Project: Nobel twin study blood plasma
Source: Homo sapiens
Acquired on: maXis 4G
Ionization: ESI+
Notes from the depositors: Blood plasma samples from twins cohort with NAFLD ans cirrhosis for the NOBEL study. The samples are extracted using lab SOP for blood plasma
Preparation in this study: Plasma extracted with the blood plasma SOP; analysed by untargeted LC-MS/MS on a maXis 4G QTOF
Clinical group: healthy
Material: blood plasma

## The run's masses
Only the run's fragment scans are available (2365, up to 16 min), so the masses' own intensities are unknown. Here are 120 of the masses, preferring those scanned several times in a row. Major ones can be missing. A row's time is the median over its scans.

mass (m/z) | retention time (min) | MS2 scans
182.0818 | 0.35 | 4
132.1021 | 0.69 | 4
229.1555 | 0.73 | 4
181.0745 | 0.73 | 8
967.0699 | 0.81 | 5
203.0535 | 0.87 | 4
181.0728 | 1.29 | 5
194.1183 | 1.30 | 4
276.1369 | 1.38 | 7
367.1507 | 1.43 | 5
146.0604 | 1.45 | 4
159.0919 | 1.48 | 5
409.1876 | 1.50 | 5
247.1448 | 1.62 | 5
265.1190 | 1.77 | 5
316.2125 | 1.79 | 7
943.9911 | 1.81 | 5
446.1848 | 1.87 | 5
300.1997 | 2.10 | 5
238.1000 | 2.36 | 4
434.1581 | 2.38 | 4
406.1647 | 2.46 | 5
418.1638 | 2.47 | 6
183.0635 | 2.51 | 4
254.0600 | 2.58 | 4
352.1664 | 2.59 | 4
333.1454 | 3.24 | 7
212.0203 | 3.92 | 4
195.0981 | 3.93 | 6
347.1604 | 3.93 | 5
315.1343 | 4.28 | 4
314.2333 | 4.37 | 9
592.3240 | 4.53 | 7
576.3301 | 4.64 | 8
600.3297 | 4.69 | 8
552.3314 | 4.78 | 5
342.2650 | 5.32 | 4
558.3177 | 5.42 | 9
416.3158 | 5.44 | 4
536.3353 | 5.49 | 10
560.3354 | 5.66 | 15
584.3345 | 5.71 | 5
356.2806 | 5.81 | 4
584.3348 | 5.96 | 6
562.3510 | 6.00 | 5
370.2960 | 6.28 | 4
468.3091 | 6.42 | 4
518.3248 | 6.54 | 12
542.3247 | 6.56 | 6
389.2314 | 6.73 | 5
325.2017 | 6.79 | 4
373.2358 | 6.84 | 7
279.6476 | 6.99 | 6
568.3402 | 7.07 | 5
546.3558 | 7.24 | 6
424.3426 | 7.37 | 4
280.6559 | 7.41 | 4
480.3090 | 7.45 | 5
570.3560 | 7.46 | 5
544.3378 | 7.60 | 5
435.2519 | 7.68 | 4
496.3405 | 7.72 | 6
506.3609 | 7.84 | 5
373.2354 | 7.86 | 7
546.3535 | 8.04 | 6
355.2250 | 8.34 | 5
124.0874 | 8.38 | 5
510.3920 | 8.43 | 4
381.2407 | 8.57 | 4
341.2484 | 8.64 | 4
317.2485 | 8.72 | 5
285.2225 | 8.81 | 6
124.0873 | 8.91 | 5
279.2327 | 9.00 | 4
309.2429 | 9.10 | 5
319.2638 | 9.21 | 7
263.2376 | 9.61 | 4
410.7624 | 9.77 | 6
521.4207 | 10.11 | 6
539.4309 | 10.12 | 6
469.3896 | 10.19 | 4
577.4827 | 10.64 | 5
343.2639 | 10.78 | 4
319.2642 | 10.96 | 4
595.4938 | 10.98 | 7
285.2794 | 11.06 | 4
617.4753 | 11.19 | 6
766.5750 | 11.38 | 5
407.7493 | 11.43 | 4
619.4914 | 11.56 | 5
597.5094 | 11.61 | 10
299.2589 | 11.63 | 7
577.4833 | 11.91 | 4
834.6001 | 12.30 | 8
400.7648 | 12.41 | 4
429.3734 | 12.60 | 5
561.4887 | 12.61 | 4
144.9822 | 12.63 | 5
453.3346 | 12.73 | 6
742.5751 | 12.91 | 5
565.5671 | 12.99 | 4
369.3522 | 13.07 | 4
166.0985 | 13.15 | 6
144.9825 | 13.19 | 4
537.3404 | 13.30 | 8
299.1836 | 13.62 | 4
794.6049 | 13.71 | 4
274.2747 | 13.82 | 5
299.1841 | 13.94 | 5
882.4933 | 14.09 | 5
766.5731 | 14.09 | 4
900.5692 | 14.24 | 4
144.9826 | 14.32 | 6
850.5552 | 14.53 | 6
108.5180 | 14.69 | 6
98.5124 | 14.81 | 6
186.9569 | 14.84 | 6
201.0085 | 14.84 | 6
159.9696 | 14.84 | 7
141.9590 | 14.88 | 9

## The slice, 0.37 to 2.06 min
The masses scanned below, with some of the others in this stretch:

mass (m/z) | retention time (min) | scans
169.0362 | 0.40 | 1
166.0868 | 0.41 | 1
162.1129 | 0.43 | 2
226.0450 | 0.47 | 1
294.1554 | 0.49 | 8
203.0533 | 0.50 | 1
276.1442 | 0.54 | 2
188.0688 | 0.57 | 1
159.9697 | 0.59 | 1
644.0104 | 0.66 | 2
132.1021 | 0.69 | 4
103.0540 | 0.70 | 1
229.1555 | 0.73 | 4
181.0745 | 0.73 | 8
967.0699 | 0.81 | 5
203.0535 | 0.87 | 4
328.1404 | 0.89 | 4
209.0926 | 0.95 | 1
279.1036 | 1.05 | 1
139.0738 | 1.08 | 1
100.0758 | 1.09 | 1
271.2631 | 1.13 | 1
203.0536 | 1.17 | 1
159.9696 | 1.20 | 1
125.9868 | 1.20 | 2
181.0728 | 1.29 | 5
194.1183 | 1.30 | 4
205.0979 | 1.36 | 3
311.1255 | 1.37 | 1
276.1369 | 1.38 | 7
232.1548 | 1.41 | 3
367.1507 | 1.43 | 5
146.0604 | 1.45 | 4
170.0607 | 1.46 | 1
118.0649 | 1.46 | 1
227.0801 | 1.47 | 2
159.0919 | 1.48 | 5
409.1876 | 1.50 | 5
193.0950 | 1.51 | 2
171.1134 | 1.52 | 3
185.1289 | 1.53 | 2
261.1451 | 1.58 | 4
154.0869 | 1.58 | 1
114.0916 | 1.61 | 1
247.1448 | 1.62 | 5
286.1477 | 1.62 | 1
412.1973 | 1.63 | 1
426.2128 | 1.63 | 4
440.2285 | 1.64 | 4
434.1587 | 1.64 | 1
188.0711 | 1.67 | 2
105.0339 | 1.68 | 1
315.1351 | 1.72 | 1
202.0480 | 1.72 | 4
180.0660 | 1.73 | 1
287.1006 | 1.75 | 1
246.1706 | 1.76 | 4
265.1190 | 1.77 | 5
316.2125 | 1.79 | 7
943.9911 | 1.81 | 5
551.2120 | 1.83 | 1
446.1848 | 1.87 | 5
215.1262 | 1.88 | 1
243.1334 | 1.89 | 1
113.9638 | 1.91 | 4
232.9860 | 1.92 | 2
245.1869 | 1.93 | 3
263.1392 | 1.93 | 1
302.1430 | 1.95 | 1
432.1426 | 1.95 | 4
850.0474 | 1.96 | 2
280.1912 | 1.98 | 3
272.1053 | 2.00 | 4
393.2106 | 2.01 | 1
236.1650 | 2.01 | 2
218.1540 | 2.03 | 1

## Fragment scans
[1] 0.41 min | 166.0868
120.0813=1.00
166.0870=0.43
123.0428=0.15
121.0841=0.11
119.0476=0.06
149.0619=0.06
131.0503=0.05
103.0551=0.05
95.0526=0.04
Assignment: Tentatively Phenylalanine, NC(Cc1ccccc1)C(=O)O (C9H11NO2, [M+H]+). A better scan would help confirm this. (p = 0.60).
Candidates for C9H11NO2 [M+H]+, with the chance of each:
  Phenylalanine, NC(Cc1ccccc1)C(=O)O (0.60)
  not listed (0.40)
Annotated peaks:
  m/z 103.0551 C8H7+ (loss of CH5NO2)
  m/z 120.0813 C8H10N+ (loss of CH2O2)
  m/z 131.0503 C9H7O+ (loss of H2O + NH3)
  m/z 166.0870 C9H12NO2+ (precursor)

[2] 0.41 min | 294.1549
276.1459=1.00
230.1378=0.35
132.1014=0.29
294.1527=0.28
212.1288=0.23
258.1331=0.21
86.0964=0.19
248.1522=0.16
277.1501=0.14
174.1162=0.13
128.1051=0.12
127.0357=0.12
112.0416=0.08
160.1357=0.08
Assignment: Ion formula C12H24NO7+; adduct and structure open. (p = 0.99).
Annotated peaks:
  m/z 86.0964 C5H12N+
  m/z 132.1014 C6H14NO2+ (loss of C6H10O5)
  m/z 212.1288 C11H18NO3+
  m/z 230.1378 C11H20NO4+ (loss of CH2O2 + H2O)
  m/z 258.1331 C12H20NO5+ (loss of 2 H2O)
  m/z 276.1459 C12H22NO6+ (loss of H2O)
  m/z 294.1527 C12H24NO7+ (precursor)

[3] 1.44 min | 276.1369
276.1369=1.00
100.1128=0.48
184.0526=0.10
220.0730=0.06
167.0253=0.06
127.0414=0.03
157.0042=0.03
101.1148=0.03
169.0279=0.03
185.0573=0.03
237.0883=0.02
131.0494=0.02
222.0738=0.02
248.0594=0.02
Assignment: Neutral losses: C4H8 to 220.0730. Small ions: 100.1128 C6H14N+. Tentative formulas, best first: C12H23NO4P+, score 0.12.

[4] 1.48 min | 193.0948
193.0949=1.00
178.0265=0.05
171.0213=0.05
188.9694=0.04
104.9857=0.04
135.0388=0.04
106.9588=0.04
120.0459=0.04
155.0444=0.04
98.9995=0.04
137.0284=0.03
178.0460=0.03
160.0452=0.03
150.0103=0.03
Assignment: Best ion formula, uncertain: C8H14N2NaO2+. A better scan would help confirm this.

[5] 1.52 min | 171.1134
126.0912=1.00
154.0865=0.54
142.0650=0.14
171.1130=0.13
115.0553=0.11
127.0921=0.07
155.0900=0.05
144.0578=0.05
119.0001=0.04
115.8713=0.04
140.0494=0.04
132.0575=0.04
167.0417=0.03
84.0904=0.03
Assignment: Likely Levetiracetam, CCC(C(N)=O)N1CCCC1=O (C8H14N2O2, [M+H]+). A better scan would help confirm this. (p = 0.88).
Candidates for C8H14N2O2 [M+H]+, with the chance of each:
  Levetiracetam, CCC(C(N)=O)N1CCCC1=O (0.88)
  not listed (0.12)
Annotated peaks:
  m/z 126.0912 C7H12NO+ (loss of CH3NO)
  m/z 154.0865 C8H12NO2+ (loss of NH3)
  m/z 171.1130 C8H15N2O2+ (precursor)

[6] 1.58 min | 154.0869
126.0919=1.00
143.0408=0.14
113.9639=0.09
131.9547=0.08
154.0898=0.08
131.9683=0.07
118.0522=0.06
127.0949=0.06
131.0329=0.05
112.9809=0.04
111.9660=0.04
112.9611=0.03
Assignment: Comes out with scan 5, and together they fit one molecule, C8H14N2O2, as [M+H]+ there and [M+H-NH3]+ here. That would make the ion C8H12NO2+.
Annotated peaks:
  m/z 126.0919 C7H12NO+ (loss of CO)

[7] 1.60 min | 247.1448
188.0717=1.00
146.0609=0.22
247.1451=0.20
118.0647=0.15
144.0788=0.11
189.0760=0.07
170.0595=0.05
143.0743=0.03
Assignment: Ion formula C14H19N2O2+; adduct and structure open. (p = 1.00).
Annotated peaks:
  m/z 118.0647 C8H8N+ (loss of C6H11NO2)
  m/z 146.0609 C9H8NO+ (loss of C5H11NO)
  m/z 170.0595 C11H8NO+
  m/z 188.0717 C11H10NO2+ (loss of C3H9N)
  m/z 247.1451 C14H19N2O2+ (precursor)

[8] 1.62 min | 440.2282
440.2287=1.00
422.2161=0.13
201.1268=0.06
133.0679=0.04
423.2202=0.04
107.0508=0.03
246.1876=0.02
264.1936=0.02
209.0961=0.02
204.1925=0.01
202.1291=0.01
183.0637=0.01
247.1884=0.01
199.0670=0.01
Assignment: Ion formula C22H34NO8+; adduct and structure open. (p = 0.96).
Annotated peaks:
  m/z 201.1268 C14H17O+
  m/z 209.0961 C15H13O+
  m/z 422.2161 C22H32NO7+ (loss of H2O)
  m/z 440.2287 C22H34NO8+ (precursor)

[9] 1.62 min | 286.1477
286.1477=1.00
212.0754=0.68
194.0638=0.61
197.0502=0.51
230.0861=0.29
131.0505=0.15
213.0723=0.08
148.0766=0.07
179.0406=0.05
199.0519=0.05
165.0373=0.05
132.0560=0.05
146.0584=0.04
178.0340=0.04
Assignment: C14H24NO3S+; most likely C14H23NO3S as [M+H]+. No structure assigned. (p = 0.81).
Annotated peaks:
  m/z 148.0766 C9H10NO+
  m/z 197.0502 C9H11NO2S+•
  m/z 212.0754 C10H14NO2S+ (loss of C4H10O)
  m/z 230.0861 C10H16NO3S+ (loss of C4H8)
  m/z 286.1477 C14H24NO3S+ (precursor)

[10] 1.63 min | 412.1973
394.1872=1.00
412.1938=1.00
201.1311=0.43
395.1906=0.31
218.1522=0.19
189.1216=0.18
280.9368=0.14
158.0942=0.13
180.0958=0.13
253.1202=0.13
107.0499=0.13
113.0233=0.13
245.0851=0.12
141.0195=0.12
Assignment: Neutral losses: H2O to 394.1872. Small ions: 113.0233 C5H5O3+, 107.0499 C7H7O+.

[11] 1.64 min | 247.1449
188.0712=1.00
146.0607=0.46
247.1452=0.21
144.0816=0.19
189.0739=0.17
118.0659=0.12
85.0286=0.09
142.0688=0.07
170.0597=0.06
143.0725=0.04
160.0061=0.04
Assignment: Ion formula C14H19N2O2+; adduct and structure open. (p = 1.00).
Annotated peaks:
  m/z 85.0286 C4H5O2+ (loss of C10H14N2)
  m/z 118.0659 C8H8N+ (loss of C6H11NO2)
  m/z 144.0816 C10H10N+ (loss of C4H9NO2)
  m/z 146.0607 C9H8NO+ (loss of C5H11NO)
  m/z 170.0597 C11H8NO+
  m/z 188.0712 C11H10NO2+ (loss of C3H9N)
  m/z 247.1452 C14H19N2O2+ (precursor)

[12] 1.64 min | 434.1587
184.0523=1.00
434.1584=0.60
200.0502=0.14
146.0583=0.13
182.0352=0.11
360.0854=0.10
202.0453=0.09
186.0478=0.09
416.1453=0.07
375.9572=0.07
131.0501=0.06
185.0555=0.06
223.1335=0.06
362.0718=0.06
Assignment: Tentative formulas, best first: C20H24N3O8+, score 0.10.

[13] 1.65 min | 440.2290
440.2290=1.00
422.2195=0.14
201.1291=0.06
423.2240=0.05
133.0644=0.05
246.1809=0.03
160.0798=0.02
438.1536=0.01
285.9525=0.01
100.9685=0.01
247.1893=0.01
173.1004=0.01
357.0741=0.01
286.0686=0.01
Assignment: Ion formula C22H34NO8+; adduct and structure open. (p = 0.96).
Annotated peaks:
  m/z 133.0644 C9H9O+
  m/z 422.2195 C22H32NO7+ (loss of H2O)
  m/z 440.2290 C22H34NO8+ (precursor)

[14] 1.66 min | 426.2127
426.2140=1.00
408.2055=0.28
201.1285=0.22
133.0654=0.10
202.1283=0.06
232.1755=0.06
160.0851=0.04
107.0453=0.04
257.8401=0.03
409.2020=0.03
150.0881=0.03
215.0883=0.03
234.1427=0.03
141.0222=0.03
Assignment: Best ion formula, uncertain: C21H32NO8+.

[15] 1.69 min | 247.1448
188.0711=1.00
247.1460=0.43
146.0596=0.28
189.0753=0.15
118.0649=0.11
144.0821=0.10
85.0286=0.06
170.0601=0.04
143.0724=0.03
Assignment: Ion formula C14H19N2O2+; adduct and structure open. (p = 1.00). Class: Carboxylic acids and derivatives.
Annotated peaks:
  m/z 85.0286 C4H5O2+ (loss of C10H14N2)
  m/z 118.0649 C8H8N+ (loss of C6H11NO2)
  m/z 146.0596 C9H8NO+ (loss of C5H11NO)
  m/z 170.0601 C11H8NO+
  m/z 188.0711 C11H10NO2+ (loss of C3H9N)
  m/z 247.1460 C14H19N2O2+ (precursor)

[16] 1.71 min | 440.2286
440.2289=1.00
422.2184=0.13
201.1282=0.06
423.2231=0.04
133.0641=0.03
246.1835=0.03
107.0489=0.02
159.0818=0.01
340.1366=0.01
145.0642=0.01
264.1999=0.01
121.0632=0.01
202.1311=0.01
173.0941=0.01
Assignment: C22H34NO8+; most likely C22H33NO8 as [M+H]+. No structure assigned. (p = 0.98). Class: Organooxygen compounds.
Candidates for C22H33NO8 [M+H]+, with the chance of each:
  CN(C)CC(c1ccc(OC2OC(C(=O)O)C(O)C(O)C2O)cc1)C1(O)CCCCC1 (0.47)
  CN(C)CC(c1ccc(O)cc1)C1(OC2OC(C(=O)O)C(O)C(O)C2O)CCCCC1 (in silico) (0.08)
  not listed (0.45)
Annotated peaks:
  m/z 107.0489 C7H7O+
  m/z 133.0641 C9H9O+
  m/z 145.0642 C10H9O+
  m/z 201.1282 C14H17O+
  m/z 422.2184 C22H32NO7+ (loss of H2O)
  m/z 440.2289 C22H34NO8+ (precursor)

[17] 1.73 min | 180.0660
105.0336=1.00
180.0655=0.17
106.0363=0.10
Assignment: Ion formula C9H10NO3+; adduct and structure open. (p = 1.00).
Annotated peaks:
  m/z 105.0336 C7H5O+ (loss of C2H5NO2)
  m/z 180.0655 C9H10NO3+ (precursor)

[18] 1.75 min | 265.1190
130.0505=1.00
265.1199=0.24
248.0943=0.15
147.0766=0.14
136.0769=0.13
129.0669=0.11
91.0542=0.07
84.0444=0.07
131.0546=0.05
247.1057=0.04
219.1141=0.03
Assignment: Neutral formula C13H16N2O4 ([M+H]+); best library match Phenylacetylglutamine, SMILES NC(=O)CCC(NC(=O)Cc1ccccc1)C(=O)O.
Annotated peaks:
  m/z 84.0444 C4H6NO+ (loss of C9H11NO3)
  m/z 91.0542 C7H7+ benzyl/tropylium
  m/z 129.0669 C5H9N2O2+ (loss of C8H8O2)
  m/z 130.0505 C5H8NO3+ from *C(CCC(N)=O)C(=O)O
  m/z 147.0766 C5H11N2O3+ from *NC(CCC(N)=O)C(=O)O
  m/z 265.1199 C13H17N2O4+ (precursor)

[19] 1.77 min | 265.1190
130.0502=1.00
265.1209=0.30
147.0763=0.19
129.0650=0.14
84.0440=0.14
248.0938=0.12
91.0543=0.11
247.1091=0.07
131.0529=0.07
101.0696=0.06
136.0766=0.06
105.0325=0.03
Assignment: Neutral formula C13H16N2O4 ([M+H]+); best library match Phenylacetylglutamine, SMILES NC(=O)CCC(NC(=O)Cc1ccccc1)C(=O)O.
Annotated peaks:
  m/z 84.0440 C4H6NO+ (loss of C9H11NO3)
  m/z 91.0543 C7H7+ benzyl/tropylium
  m/z 130.0502 C5H8NO3+ from *C(CCC(N)=O)C(=O)O
  m/z 136.0766 C8H10NO+ from *NC(=O)Cc1ccccc1
  m/z 147.0763 C5H11N2O3+ from *NC(CCC(N)=O)C(=O)O
  m/z 247.1091 C13H15N2O3+ (loss of H2O)
  m/z 265.1209 C13H17N2O4+ (precursor)

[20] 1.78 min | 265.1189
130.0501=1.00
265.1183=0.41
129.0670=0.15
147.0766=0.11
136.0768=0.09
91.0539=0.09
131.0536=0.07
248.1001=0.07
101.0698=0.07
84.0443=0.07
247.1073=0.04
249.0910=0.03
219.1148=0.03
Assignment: [M+H]+ of Phenylacetylglutamine (C13H16N2O4); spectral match. C(=O)(Cc1ccccc1)NC(CCC(N)=O)C(=O)O.
Annotated peaks:
  m/z 84.0443 C4H6NO+ (loss of C9H11NO3)
  m/z 91.0539 C7H7+ benzyl/tropylium
  m/z 129.0670 C5H9N2O2+ (loss of C8H8O2)
  m/z 130.0501 C5H8NO3+ from *C(CCC(N)=O)C(=O)O
  m/z 136.0768 C8H10NO+ from *NC(=O)Cc1ccccc1
  m/z 147.0766 C5H11N2O3+ from *NC(CCC(N)=O)C(=O)O
  m/z 247.1073 C13H15N2O3+ (loss of H2O)
  m/z 265.1183 C13H17N2O4+ (precursor)

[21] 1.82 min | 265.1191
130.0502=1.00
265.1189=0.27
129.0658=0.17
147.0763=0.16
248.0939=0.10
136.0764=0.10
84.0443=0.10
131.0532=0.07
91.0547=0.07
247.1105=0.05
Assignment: Level 2: Phenylacetylglutamine | C13H16N2O4 | [M+H]+ | NC(=O)CCC(NC(=O)Cc1ccccc1)C(=O)O.
Annotated peaks:
  m/z 84.0443 C4H6NO+ (loss of C9H11NO3)
  m/z 91.0547 C7H7+ benzyl/tropylium
  m/z 129.0658 C5H9N2O2+ (loss of C8H8O2)
  m/z 130.0502 C5H8NO3+ from *C(CCC(N)=O)C(=O)O
  m/z 136.0764 C8H10NO+ from *NC(=O)Cc1ccccc1
  m/z 147.0763 C5H11N2O3+ from *NC(CCC(N)=O)C(=O)O
  m/z 265.1189 C13H17N2O4+ (precursor)

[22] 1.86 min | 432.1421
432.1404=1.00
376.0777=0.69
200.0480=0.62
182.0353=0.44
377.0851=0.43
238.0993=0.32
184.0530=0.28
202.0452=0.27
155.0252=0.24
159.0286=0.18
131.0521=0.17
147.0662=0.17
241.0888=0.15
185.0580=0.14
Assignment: Neutral losses: C4H8 to 376.0777.

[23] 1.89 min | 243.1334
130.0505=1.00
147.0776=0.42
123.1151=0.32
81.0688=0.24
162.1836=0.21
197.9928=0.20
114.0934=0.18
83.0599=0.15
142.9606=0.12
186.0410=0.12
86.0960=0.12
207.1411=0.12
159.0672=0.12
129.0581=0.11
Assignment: Ion formula C11H19N2O4+; adduct and structure open. A better scan would help confirm this.

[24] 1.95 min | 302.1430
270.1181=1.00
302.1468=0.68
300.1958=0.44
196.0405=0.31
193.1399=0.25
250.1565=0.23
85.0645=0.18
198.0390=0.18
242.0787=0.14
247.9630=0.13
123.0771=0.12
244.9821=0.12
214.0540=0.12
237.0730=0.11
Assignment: No confident match or formula.

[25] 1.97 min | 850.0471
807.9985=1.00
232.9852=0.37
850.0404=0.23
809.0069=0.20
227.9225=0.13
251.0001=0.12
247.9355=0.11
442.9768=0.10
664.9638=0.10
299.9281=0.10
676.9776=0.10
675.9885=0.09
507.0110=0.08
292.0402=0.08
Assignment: Neutral losses: C3H6 to 807.9985.

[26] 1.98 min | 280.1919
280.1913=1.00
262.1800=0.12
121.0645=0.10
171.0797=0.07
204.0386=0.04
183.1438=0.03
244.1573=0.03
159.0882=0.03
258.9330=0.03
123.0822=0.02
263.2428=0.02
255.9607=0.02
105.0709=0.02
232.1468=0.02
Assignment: C16H26NO3+; most likely C16H25NO3 as [M+H]+. No structure assigned.

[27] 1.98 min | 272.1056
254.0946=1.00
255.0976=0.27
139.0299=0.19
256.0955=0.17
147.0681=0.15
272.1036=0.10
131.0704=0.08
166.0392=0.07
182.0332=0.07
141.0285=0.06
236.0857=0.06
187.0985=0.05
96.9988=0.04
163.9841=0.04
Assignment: C13H19ClNO3+; most likely C13H18ClNO3 as [M+H]+. No structure assigned. (p = 0.89).
Candidates for C13H18ClNO3 [M+H]+, with the chance of each:
  CC(NC(C)(CO)CO)C(=O)c1cccc(Cl)c1 (in silico) (0.12)
  CC1NC(C)(CO)COC1(O)c1cccc(Cl)c1 (in silico) (0.04)
  2-(3-chlorophenyl)-4-hydroxy-3,5,5-trimethylmorpholin-2-ol, CC1N(O)C(C)(C)COC1(O)c1cccc(Cl)c1 (0.03)
  not listed (0.81)
Annotated peaks:
  m/z 131.0704 C6H11O3+ (loss of C7H8ClN)
  m/z 147.0681 C9H9NO+•
  m/z 254.0946 C13H17ClNO2+ (loss of H2O)
  m/z 272.1036 C13H19ClNO3+ (precursor)

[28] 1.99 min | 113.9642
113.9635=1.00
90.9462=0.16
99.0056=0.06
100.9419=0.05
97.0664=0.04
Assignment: Reads as inorganic or metal-containing ion. A better scan would help confirm this. (p = 0.76)

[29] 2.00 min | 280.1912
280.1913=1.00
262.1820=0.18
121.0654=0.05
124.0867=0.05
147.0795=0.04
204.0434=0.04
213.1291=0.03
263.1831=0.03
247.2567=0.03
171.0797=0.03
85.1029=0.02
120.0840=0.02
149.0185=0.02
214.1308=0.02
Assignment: Ion formula C16H26NO3+; adduct and structure open.

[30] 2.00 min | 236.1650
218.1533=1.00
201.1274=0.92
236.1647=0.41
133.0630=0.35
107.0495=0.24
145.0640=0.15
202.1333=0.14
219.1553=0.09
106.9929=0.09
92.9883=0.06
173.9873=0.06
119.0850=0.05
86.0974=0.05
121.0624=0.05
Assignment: Likely 4-[2-amino-1-(1-hydroxycyclohexyl)ethyl]phenol, NCC(c1ccc(O)cc1)C1(O)CCCCC1 (C14H21NO2, [M+H]+). A better scan would help confirm this. (p = 0.76).
Candidates for C14H21NO2 [M+H]+, with the chance of each:
  4-[2-amino-1-(1-hydroxycyclohexyl)ethyl]phenol, NCC(c1ccc(O)cc1)C1(O)CCCCC1 (0.76)
  N,O-Didesmethyltramadol, CNCC1CCCCC1(O)c1cccc(O)c1 (0.04)
  not listed (0.20)
Annotated peaks:
  m/z 86.0974 C5H12N+ (loss of C9H10O2)
  m/z 107.0495 C7H7O+ (loss of C7H15NO)
  m/z 119.0850 C9H11+ (loss of C5H11NO2)
  m/z 201.1274 C14H17O+ (loss of H2O + NH3)
  m/z 218.1533 C14H20NO+ (loss of H2O)
  m/z 236.1647 C14H22NO2+ (precursor)

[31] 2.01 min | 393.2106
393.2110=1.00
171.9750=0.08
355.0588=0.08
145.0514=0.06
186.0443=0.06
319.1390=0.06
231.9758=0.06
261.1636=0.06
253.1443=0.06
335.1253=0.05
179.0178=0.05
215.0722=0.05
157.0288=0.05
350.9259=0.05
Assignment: Best ion formula, uncertain: C16H34NaO9+. Another ion of the same compound would help confirm this.

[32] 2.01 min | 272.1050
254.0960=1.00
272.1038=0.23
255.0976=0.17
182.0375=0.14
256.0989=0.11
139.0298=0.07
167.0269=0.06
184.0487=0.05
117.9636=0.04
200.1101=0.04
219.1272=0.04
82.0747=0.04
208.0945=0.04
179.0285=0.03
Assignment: C13H19ClNO3+; most likely C13H18ClNO3 as [M+H]+. No structure assigned.

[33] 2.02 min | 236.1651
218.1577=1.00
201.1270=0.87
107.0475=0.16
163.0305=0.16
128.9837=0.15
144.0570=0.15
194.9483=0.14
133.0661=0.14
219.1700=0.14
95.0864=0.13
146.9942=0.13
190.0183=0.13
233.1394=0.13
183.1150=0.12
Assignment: Ion formula C14H22NO2+; adduct and structure open.

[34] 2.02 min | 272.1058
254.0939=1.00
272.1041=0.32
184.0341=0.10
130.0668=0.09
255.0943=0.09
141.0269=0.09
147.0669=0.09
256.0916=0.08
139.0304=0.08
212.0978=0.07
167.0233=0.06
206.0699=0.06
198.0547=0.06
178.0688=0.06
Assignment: C13H19ClNO3+; most likely C13H18ClNO3 as [M+H]+. No structure assigned. (p = 0.84).
Candidates for C13H18ClNO3 [M+H]+, with the chance of each:
  CC(NC(C)(CO)CO)C(=O)c1cccc(Cl)c1 (in silico) (0.13)
  not listed (0.87)
Annotated peaks:
  m/z 139.0304 C8H8Cl+ (loss of C5H11NO3)
  m/z 254.0939 C13H17ClNO2+ (loss of H2O)
  m/z 272.1041 C13H19ClNO3+ (precursor)

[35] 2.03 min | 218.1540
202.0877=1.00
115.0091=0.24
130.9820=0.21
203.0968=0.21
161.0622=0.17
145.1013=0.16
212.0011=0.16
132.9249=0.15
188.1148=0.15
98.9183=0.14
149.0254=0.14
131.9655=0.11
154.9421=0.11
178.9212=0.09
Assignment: Best ion formula, uncertain: C14H20NO+. Another ion of the same compound would help confirm this. Much of the strong signal is not assigned to this ion.

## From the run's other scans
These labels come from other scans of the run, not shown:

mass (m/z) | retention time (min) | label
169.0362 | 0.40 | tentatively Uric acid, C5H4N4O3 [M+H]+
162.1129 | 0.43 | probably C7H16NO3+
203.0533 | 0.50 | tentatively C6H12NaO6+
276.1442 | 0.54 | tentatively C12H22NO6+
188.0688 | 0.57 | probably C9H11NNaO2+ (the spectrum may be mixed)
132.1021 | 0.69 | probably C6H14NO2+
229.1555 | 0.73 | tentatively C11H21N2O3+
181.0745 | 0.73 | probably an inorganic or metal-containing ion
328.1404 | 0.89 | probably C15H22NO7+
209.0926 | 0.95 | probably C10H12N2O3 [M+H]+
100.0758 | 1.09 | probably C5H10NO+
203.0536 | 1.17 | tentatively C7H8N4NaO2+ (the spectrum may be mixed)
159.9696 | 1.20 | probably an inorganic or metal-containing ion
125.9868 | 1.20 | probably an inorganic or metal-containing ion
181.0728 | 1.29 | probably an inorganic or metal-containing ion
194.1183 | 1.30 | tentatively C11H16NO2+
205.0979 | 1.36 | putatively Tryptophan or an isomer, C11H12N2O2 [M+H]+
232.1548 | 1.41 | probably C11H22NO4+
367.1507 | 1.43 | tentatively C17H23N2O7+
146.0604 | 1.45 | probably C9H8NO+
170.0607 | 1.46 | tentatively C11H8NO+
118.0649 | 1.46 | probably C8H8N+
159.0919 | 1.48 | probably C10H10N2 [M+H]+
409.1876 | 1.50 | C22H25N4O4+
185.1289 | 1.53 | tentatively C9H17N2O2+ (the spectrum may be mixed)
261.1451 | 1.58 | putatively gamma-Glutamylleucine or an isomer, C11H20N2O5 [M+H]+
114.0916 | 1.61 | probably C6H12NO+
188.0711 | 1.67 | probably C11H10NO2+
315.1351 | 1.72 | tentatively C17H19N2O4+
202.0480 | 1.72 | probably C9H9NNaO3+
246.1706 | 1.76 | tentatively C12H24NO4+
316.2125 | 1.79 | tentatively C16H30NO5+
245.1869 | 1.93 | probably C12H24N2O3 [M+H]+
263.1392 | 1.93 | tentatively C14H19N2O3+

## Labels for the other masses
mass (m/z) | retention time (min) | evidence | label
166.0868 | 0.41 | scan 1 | tentatively Phenylalanine, C9H11NO2 [M+H]+
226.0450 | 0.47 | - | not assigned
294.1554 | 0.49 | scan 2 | C12H24NO7+
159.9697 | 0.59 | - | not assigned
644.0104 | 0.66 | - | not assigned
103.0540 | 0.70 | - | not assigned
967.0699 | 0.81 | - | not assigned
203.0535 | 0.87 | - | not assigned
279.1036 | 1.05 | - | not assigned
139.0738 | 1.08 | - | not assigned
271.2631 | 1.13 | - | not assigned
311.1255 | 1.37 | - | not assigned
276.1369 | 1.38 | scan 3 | not assigned
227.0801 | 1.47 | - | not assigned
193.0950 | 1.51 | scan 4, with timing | probably [M+Na]+ of the molecule that gives 171.1134 (likely Levetiracetam)
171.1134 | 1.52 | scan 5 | likely Levetiracetam, C8H14N2O2 [M+H]+
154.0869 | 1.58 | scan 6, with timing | probably [M+H-NH3]+ of the molecule that gives 171.1134 (likely Levetiracetam)
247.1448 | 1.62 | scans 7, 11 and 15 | C14H19N2O2+
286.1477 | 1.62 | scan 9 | probably C14H23NO3S [M+H]+
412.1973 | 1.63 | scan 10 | not assigned
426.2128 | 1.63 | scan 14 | tentatively C21H32NO8+
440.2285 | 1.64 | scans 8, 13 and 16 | probably C22H33NO8 [M+H]+
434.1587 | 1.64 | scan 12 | not assigned
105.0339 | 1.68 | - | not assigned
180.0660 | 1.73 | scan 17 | C9H10NO3+
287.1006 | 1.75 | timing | probably [M+Na]+ of the molecule that gives 265.1190 (putatively Phenylacetylglutamine)
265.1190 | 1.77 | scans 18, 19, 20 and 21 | putatively Phenylacetylglutamine, C13H16N2O4 [M+H]+
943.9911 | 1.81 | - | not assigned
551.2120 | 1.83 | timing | probably [2M+Na]+ of the molecule that gives 265.1190 (putatively Phenylacetylglutamine)
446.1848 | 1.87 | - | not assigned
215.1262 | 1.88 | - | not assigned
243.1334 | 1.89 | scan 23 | probably C11H19N2O4+
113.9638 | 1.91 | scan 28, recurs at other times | probably an inorganic or metal-containing ion (perhaps background, or a peak's tail)
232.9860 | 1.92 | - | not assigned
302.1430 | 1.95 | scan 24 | not assigned
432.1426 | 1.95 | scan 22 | not assigned
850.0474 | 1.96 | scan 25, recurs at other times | not assigned (perhaps background, or a peak's tail)
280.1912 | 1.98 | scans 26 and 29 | probably C16H25NO3 [M+H]+
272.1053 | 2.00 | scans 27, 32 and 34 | probably C13H18ClNO3 [M+H]+
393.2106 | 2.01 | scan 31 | tentatively C16H34NaO9+
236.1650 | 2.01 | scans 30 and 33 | likely 4-[2-amino-1-(1-hydroxycyclohexyl)ethyl]phenol, C14H21NO2 [M+H]+
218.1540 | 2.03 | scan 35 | tentatively C14H20NO+ (the spectrum may be mixed)

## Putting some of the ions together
- At 1.52 min, 3 masses probably come from one molecule, likely Levetiracetam (C8H14N2O2): 171.1134 [M+H]+, 193.0950 [M+Na]+ and 154.0869 [M+H-NH3]+.
- At 1.77 min, 3 masses probably come from one molecule, putatively Phenylacetylglutamine (C13H16N2O4): 265.1190 [M+H]+, 287.1006 [M+Na]+ and 551.2120 [2M+Na]+.